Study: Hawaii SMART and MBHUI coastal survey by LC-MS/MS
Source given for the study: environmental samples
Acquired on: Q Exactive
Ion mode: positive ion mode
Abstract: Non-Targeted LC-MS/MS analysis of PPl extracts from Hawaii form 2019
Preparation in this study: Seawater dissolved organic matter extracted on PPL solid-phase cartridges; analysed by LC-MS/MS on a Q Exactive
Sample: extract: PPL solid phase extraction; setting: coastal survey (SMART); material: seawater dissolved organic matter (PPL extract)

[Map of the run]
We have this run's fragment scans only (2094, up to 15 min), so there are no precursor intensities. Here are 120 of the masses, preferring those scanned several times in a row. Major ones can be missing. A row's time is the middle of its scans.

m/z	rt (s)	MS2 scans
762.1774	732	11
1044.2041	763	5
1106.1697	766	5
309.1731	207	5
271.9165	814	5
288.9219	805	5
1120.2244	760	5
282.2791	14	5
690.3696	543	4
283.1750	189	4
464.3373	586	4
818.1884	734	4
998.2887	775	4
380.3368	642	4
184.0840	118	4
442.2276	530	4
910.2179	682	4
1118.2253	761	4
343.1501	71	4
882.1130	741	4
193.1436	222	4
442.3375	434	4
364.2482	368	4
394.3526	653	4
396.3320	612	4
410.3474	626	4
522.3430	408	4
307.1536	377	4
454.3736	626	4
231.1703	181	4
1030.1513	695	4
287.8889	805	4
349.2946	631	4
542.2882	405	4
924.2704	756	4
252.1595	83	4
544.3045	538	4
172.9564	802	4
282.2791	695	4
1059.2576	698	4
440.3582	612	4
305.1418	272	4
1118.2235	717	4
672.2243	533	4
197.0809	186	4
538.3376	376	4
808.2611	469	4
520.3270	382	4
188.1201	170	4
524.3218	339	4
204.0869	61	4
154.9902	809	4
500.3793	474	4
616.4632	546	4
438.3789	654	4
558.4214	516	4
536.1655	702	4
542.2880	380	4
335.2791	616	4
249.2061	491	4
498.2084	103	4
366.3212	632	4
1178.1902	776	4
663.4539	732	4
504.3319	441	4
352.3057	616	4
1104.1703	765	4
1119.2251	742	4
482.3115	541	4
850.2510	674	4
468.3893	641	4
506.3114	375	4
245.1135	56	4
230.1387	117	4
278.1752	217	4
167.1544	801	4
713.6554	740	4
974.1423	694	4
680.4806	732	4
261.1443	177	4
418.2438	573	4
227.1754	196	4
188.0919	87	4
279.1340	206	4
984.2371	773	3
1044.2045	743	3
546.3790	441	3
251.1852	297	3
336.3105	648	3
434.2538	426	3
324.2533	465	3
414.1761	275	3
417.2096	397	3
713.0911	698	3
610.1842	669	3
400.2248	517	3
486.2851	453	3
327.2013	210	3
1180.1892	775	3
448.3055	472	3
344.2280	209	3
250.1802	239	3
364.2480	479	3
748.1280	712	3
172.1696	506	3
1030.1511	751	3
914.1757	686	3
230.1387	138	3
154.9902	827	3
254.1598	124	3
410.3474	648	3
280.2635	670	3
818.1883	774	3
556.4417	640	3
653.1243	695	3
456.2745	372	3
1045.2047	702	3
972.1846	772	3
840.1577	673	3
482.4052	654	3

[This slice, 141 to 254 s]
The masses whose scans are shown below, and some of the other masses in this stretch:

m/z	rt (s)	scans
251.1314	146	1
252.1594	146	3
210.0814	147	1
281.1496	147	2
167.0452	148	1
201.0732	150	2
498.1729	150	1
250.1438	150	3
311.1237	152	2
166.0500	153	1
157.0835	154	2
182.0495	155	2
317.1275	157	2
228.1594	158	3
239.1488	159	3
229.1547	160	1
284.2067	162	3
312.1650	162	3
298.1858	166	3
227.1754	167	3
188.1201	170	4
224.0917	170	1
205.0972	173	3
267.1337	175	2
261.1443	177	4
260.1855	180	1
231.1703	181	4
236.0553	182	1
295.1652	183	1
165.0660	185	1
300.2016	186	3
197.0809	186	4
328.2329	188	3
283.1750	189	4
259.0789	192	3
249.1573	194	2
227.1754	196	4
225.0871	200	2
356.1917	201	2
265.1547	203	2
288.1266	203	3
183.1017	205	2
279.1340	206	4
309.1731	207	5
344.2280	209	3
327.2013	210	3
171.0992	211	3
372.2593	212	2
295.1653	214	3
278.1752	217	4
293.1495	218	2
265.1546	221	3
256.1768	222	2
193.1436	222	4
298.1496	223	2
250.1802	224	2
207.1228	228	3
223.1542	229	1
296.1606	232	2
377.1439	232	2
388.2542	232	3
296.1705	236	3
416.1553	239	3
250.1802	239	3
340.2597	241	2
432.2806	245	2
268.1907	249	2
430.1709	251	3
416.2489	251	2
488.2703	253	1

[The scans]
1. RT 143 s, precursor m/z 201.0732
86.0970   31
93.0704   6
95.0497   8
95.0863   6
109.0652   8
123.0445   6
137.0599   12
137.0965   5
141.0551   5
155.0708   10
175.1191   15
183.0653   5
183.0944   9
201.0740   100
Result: No formula scored well. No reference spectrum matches.

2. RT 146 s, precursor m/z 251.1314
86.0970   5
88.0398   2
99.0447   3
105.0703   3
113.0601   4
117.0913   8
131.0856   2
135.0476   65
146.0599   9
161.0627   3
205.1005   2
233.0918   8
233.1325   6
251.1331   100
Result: Fragments with one fitting formula: 117.0913 C6H13O2+, 86.0970 C5H12N+. Tentative formulas, best first: C11H23O4S+ 0.12. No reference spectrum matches.

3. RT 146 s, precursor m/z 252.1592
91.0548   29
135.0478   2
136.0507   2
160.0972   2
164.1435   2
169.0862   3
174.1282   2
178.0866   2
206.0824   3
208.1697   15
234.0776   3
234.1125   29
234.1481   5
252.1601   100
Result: Ion formula probably C14H22NO3+. Confidence 0.79.
Peaks: m/z 252.1601 precursor; m/z 208.1697 C13H22NO+ (CO2 lost); m/z 178.0866 C10H12NO2+ (C4H10O lost); m/z 174.1282 C12H16N+ (C2H6O3 lost); m/z 169.0862 C9H13O3+ (C5H9N lost); m/z 164.1435 C11H18N+ (C3H4O3 lost); m/z 160.0972 C7H14NO3+ (C7H8 lost); m/z 91.0548 C7H7+

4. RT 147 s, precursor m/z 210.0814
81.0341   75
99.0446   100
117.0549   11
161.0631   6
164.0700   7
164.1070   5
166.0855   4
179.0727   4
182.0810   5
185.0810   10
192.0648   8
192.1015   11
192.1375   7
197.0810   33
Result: Fragments with one fitting formula: 164.1070 C10H14NO+, 117.0549 C5H9O3+. No formula scored well. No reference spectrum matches.

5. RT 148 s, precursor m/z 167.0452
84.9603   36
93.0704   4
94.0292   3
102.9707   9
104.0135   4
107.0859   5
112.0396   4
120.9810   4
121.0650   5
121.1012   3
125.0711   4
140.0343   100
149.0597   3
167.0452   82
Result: Ion C7H7N2O3+, likely [M+H]+ of C7H6N2O3; structure open. Confidence 0.98.
Ranked candidates for C7H6N2O3 [M+H]+: 6-carbamoylpyridine-2-carboxylic acid, NC(=O)c1cccc(C(=O)O)n1 (0.12); 2-carbamoylpyridine-4-carboxylic acid, NC(=O)c1cc(C(=O)O)ccn1 (0.08); something else (0.80)
Peaks: m/z 167.0452 precursor; m/z 140.0343 C6H6NO3+ (HCN lost); m/z 112.0396 C5H6NO2+ (C2HNO lost)

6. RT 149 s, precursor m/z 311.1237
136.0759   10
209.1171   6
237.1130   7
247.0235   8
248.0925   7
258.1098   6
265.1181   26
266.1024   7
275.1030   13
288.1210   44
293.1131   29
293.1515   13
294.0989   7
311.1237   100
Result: Ion formula C14H19N2O6+; adduct and structure open. Confidence 0.97.
Peaks: m/z 311.1237 precursor; m/z 294.0989 C14H16NO6+ (NH3 lost); m/z 293.1131 C14H17N2O5+ (H2O lost); m/z 275.1030 C14H15N2O4+ (2 H2O lost); m/z 266.1024 C13H16NO5+ (CH3NO lost); m/z 265.1181 C13H17N2O4+ (CH2O2 lost); m/z 258.1098 C12H18O6+•; m/z 248.0925 C13H14NO4+ (CH5NO2 lost); m/z 237.1130 C13H17O4+ (CH2N2O2 lost); m/z 209.1171 C12H17O3+; m/z 136.0759 C8H10NO+

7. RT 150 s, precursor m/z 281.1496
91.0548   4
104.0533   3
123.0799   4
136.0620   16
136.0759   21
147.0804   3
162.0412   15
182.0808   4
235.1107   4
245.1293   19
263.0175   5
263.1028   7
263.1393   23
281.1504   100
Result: Ion C14H21N2O4+, likely [M+H]+ of C14H20N2O4; structure open. Confidence 0.83.
Peaks: m/z 281.1504 precursor; m/z 263.1393 C14H19N2O3+ (H2O lost); m/z 245.1293 C14H17N2O2+ (2 H2O lost); m/z 182.0808 C9H12NO3+ (C5H9NO lost); m/z 147.0804 C10H11O+; m/z 136.0759 C8H10NO+; m/z 123.0799 C8H11O+; m/z 91.0548 C7H7+

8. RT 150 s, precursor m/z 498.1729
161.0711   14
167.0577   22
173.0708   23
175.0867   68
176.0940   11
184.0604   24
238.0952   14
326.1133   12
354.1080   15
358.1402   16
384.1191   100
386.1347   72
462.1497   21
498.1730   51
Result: Probably not a sample metabolite as such: calcium adduct ion, CaC17H34N2O12+. Confidence 0.53.

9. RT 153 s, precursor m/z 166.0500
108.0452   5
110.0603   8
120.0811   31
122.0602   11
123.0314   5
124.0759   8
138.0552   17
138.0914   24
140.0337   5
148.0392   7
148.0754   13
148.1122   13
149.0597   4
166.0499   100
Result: Ion formula probably C8H8NO3+.

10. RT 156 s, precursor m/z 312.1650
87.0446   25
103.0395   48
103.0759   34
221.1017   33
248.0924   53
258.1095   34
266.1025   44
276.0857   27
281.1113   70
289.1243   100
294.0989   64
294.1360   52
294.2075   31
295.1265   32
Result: Ion formula probably C12H26NO8+. This spectrum alone may not be enough to confirm it.

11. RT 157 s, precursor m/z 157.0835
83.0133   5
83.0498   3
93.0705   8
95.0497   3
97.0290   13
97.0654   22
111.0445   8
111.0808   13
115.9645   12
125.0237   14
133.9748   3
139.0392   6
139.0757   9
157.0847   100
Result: Fragments with one fitting formula: 111.0445 C6H7O2+, 97.0290 C5H5O2+, 83.0498 C5H7O+, 83.0133 C4H3O2+. No formula scored well. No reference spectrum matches.

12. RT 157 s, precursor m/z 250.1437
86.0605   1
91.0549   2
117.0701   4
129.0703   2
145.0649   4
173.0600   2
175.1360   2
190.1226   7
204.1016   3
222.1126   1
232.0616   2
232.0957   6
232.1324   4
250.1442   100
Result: Ion formula C14H20NO3+; adduct and structure open. Confidence 0.97.
Peaks: m/z 250.1442 precursor; m/z 222.1126 C12H16NO3+ (C2H4 lost); m/z 204.1016 C12H14NO2+ (C2H6O lost); m/z 190.1226 C12H16NO+ (C2H4O2 lost); m/z 175.1360 C12H17N+•; m/z 173.0600 C11H9O2+; m/z 145.0649 C10H9O+; m/z 129.0703 C10H9+; m/z 117.0701 C9H9+; m/z 91.0549 C7H7+; m/z 86.0605 C4H8NO+

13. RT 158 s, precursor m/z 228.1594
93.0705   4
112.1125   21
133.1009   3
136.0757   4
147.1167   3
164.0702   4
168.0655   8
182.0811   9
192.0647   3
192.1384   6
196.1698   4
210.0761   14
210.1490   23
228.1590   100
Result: Ion formula C12H22NO3+; adduct and structure open. Confidence 0.92.
Peaks: m/z 228.1590 precursor; m/z 210.1490 C12H20NO2+ (H2O lost); m/z 192.1384 C12H18NO+ (2 H2O lost); m/z 147.1167 C11H15+; m/z 133.1009 C10H13+; m/z 112.1125 C7H14N+; m/z 93.0705 C7H9+

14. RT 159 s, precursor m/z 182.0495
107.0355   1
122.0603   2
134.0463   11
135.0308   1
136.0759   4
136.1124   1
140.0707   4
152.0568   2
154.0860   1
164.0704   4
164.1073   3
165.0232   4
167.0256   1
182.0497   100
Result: Ion C6H8N5S+, likely [M+H]+ of C6H7N5S; structure open.

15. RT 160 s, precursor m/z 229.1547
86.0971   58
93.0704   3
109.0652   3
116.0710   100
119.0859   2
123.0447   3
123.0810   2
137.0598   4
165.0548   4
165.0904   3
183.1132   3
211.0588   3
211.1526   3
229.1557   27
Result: Ion C11H21N2O3+, likely [M+H]+ of C11H20N2O3; structure open. Confidence 0.95.
Ranked candidates for C11H20N2O3 [M+H]+: Leucylproline, CC(C)CC(N)C(=O)N1CCCC1C(=O)O (0.12); H-Ile-Pro-OH, CCC(C)C(N)C(=O)N1CCCC1C(=O)O (0.11); something else (0.77)
Peaks: m/z 229.1557 precursor; m/z 137.0598 C8H9O2+; m/z 116.0710 C5H10NO2+; m/z 86.0971 C5H12N+

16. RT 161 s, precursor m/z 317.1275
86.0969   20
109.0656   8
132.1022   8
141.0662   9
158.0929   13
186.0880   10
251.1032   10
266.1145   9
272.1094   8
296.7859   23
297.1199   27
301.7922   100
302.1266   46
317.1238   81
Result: Fragments with one fitting formula: 158.0929 C6H12N3O2+, 141.0662 C6H9N2O2+, 132.1022 C6H14NO2+, 109.0656 C7H9O+, 86.0969 C5H12N+. No formula scored well. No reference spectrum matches.

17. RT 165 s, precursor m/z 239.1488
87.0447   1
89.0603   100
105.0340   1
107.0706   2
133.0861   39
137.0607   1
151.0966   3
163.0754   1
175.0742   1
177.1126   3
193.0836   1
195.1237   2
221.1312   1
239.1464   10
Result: Ion formula C10H23O6+; adduct and structure open. Confidence 1.00.
Peaks: m/z 133.0861 C6H13O3+; m/z 89.0603 C4H9O2+

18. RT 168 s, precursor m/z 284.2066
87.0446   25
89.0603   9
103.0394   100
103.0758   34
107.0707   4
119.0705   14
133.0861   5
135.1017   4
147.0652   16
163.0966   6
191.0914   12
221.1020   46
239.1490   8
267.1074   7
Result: Ion formula probably C12H30NO6+. Confidence 0.59.
Peaks: m/z 239.1490 C10H23O6+ (C2H7N lost); m/z 147.0652 C6H11O4+; m/z 133.0861 C6H13O3+; m/z 119.0705 C5H11O3+; m/z 107.0707 C4H11O3+; m/z 103.0758 C5H11O2+; m/z 103.0394 C4H7O3+; m/z 89.0603 C4H9O2+; m/z 87.0446 C4H7O2+

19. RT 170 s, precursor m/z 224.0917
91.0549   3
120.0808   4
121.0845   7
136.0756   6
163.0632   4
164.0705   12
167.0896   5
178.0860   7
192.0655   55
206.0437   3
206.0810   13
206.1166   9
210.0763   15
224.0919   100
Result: Ion C11H14NO4+, likely [M+H]+ of C11H13NO4; structure open. Confidence 0.77.
Peaks: m/z 224.0919 precursor; m/z 210.0763 C10H12NO4+ (CH2 lost); m/z 206.0810 C11H12NO3+ (H2O lost); m/z 192.0655 C10H10NO3+ (CH4O lost); m/z 178.0860 C10H12NO2+ (CH2O2 lost); m/z 164.0705 C9H10NO2+ (C2H4O2 lost); m/z 136.0756 C8H10NO+ (C3H4O3 lost); m/z 120.0808 C8H10N+; m/z 91.0549 C7H7+

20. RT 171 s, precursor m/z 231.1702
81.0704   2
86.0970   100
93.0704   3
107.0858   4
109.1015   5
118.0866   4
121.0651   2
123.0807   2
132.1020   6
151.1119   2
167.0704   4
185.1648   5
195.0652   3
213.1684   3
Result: Tentatively H-Ile-Val-OH, CCC(C)C(N)C(=O)NC(C(=O)O)C(C)C or a related isomer (C11H22N2O3, [M+H]+). Confidence 0.54.
Ranked candidates for C11H22N2O3 [M+H]+: H-Ile-Val-OH, CCC(C)C(N)C(=O)NC(C(=O)O)C(C)C (0.49); Leucylvaline, CC(C)CC(N)C(=O)NC(C(=O)O)C(C)C (0.06); something else (0.45)
Peaks: m/z 185.1648 C10H21N2O+ (CH2O2 lost); m/z 132.1020 C6H14NO2+ (C5H9NO lost); m/z 109.1015 C8H13+; m/z 86.0970 C5H12N+

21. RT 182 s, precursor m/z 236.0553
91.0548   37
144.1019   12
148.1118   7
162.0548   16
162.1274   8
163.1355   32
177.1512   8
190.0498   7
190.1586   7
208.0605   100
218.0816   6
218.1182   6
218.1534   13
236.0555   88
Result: Ion C11H10NO5+, likely [M+H]+ of C11H9NO5; structure open. Confidence 0.75.
Peaks: m/z 236.0555 precursor; m/z 208.0605 C10H10NO4+ (CO lost); m/z 190.0498 C10H8NO3+ (CH2O2 lost); m/z 162.0548 C9H8NO2+ (C2H2O3 lost); m/z 91.0548 C7H7+

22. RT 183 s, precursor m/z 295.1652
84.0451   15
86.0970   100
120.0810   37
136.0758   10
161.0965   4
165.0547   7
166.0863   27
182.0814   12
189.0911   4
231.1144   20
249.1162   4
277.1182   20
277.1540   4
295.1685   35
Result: Ion C15H23N2O4+, likely [M+H]+ of C15H22N2O4; structure open. Confidence 0.95.
Ranked candidates for C15H22N2O4 [M+H]+: H-Leu-Tyr-OH, CC(C)CC(N)C(=O)NC(Cc1ccc(O)cc1)C(=O)O (0.19); Ile-Tyr, CCC(C)C(N)C(=O)NC(Cc1ccc(O)cc1)C(=O)O (0.06); something else (0.75)
Peaks: m/z 295.1685 precursor; m/z 231.1144 C13H15N2O2+; m/z 182.0814 C9H12NO3+; m/z 166.0863 C9H12NO2+; m/z 165.0547 C9H9O3+; m/z 136.0758 C8H10NO+; m/z 120.0810 C8H10N+; m/z 86.0970 C5H12N+; m/z 84.0451 C4H6NO+

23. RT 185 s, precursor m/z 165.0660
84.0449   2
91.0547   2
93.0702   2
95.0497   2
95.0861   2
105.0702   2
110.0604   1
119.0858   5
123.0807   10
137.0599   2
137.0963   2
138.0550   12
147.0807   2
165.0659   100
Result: Tentatively ricinine, COc1ccn(C)c(=O)c1C#N or a related isomer (C8H8N2O2, [M+H]+).

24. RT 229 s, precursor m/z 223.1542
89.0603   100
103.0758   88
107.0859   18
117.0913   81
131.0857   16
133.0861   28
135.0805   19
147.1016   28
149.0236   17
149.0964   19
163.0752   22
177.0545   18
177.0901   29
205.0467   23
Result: Tentatively Tetraglyme, COCCOCCOCCOCCOC or a related isomer (C10H22O5, [M+H]+). This scan alone may not settle the call. Confidence 0.64.
Ranked candidates for C10H22O5 [M+H]+: Tetraglyme, COCCOCCOCCOCCOC (0.18); something else (0.82)
Peaks: m/z 147.1016 C7H15O3+ (C3H8O2 lost); m/z 135.0805 C9H11O+; m/z 133.0861 C6H13O3+ (C4H10O2 lost); m/z 117.0913 C6H13O2+; m/z 107.0859 C8H11+; m/z 103.0758 C5H11O2+; m/z 89.0603 C4H9O2+

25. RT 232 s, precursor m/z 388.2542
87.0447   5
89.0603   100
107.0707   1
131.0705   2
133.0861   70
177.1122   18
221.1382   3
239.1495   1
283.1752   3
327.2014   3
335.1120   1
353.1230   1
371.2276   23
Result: Octaethylene glycol, OCCOCCOCCOCCOCCOCCOCCOCCO; C16H34O9, [M+NH4]+. No standard was run. Confidence 0.91.
Ranked candidates for C16H34O9 [M+NH4]+: Octaethylene glycol, OCCOCCOCCOCCOCCOCCOCCOCCO (0.91); something else (0.09)
Peaks: m/z 371.2276 C16H35O9+ (NH3 lost); m/z 177.1122 C8H17O4+; m/z 133.0861 C6H13O3+; m/z 89.0603 C4H9O2+; m/z 87.0447 C4H7O2+

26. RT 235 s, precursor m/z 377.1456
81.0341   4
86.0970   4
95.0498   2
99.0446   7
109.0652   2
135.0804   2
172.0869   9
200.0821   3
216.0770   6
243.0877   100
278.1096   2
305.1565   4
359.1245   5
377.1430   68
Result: C17H20N4O6, [M+H]+: Riboflavin or an isomer (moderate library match). Cc1cc2nc3c(=O)[nH]c(=O)nc-3n(CC(O)C(O)C(O)CO)c2cc1C.
Peaks: m/z 377.1430 precursor; m/z 216.0770 C11H10N3O2+; m/z 200.0821 C11H10N3O+; m/z 172.0869 C10H10N3+; m/z 99.0446 C5H7O2+; m/z 81.0341 C5H5O+

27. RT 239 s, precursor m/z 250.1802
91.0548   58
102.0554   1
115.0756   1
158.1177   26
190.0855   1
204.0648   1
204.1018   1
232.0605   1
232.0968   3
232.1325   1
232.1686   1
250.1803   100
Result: Ion formula C15H24NO2+; adduct and structure open. Confidence 1.00.
Peaks: m/z 250.1803 precursor; m/z 158.1177 C8H16NO2+ (C7H8 lost); m/z 91.0548 C7H7+

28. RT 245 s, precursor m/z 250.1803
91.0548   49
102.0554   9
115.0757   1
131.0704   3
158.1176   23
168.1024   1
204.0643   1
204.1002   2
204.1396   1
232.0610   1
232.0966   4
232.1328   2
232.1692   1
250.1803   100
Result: Ion formula C15H24NO2+; adduct and structure open. Confidence 1.00.
Peaks: m/z 250.1803 precursor; m/z 158.1176 C8H16NO2+ (C7H8 lost); m/z 102.0554 C4H8NO2+; m/z 91.0548 C7H7+

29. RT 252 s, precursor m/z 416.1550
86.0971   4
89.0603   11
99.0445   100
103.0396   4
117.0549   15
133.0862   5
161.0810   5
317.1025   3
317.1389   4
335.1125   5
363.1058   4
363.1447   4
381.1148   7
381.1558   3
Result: Ion C18H26NO10+, likely [M+NH4]+ of C18H22O10; structure open. Confidence 0.94.
Peaks: m/z 335.1125 C17H19O7+; m/z 161.0810 C7H13O4+; m/z 133.0862 C6H13O3+; m/z 117.0549 C5H9O3+; m/z 99.0445 C5H7O2+; m/z 89.0603 C4H9O2+

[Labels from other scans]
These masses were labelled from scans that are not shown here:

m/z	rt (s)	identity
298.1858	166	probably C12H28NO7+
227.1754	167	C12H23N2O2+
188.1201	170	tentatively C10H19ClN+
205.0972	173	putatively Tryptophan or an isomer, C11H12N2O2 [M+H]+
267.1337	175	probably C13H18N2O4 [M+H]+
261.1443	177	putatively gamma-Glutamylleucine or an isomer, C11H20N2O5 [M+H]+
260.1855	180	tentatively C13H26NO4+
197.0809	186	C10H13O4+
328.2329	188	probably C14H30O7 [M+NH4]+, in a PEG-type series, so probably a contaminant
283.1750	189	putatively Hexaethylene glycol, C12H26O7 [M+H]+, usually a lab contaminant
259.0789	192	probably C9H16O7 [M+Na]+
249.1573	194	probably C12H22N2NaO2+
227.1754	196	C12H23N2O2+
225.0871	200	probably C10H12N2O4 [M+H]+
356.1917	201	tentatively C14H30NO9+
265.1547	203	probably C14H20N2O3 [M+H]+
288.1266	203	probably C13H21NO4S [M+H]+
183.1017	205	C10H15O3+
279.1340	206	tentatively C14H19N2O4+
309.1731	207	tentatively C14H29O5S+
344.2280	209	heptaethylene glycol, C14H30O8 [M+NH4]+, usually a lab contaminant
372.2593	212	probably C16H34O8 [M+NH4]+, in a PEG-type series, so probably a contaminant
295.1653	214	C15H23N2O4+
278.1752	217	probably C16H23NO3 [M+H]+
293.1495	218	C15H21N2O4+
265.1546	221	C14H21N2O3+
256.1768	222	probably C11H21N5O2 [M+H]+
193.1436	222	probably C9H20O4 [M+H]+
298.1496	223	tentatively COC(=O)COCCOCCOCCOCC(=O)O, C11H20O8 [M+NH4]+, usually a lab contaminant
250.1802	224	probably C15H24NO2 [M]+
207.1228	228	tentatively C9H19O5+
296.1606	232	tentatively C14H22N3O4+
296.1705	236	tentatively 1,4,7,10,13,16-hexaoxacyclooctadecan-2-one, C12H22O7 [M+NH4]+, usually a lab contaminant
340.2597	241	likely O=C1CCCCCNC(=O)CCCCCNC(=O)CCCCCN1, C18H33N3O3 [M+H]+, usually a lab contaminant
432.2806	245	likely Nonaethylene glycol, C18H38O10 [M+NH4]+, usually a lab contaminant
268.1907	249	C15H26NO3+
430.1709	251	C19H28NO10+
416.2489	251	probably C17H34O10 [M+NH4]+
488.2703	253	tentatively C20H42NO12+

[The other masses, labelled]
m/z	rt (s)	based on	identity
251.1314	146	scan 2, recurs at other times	unassigned (perhaps background, or a peak's tail)
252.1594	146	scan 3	tentatively C14H22NO3+
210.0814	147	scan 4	unassigned
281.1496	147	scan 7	probably C14H20N2O4 [M+H]+
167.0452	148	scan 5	probably C7H6N2O3 [M+H]+
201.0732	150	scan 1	unassigned
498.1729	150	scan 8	probably a calcium adduct ion
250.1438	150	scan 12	C14H20NO3+
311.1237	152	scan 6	C14H19N2O6+
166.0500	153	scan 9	tentatively C8H8NO3+
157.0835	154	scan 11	unassigned
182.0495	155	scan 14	probably C6H7N5S [M+H]+
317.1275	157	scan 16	unassigned
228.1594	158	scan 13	C12H22NO3+
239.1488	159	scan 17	C10H23O6+, in a PEG-type series, so probably a contaminant
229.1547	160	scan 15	probably C11H20N2O3 [M+H]+
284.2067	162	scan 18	tentatively C12H30NO6+, in a PEG-type series, so probably a contaminant
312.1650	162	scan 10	tentatively C12H26NO8+
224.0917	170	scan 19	probably C11H13NO4 [M+H]+
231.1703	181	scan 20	tentatively H-Ile-Val-OH or an isomer, C11H22N2O3 [M+H]+
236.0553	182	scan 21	probably C11H9NO5 [M+H]+
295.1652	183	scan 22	probably C15H22N2O4 [M+H]+
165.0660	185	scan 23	tentatively ricinine or an isomer, C8H8N2O2 [M+H]+
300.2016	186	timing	probably [M+NH4]+ of the molecule that gives 283.1750 (putatively Hexaethylene glycol), usually a lab contaminant
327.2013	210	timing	probably [M+H]+ of the molecule that gives 344.2280 (heptaethylene glycol), usually a lab contaminant
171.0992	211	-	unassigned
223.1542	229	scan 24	tentatively Tetraglyme or an isomer, C10H22O5 [M+H]+, usually a lab contaminant
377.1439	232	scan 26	tentatively Riboflavin or an isomer, C17H20N4O6 [M+H]+
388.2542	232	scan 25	Octaethylene glycol, C16H34O9 [M+NH4]+, usually a lab contaminant
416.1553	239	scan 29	probably C18H22O10 [M+NH4]+
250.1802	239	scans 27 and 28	C15H24NO2+

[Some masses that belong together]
- At 189 s, 2 masses probably come from one molecule, putatively Hexaethylene glycol (C12H26O7), usually a lab contaminant: 283.1750 [M+H]+ and 300.2016 [M+NH4]+.
- At 209 s, 2 masses probably come from one molecule, heptaethylene glycol (C14H30O8), usually a lab contaminant: 344.2280 [M+NH4]+ and 327.2013 [M+H]+.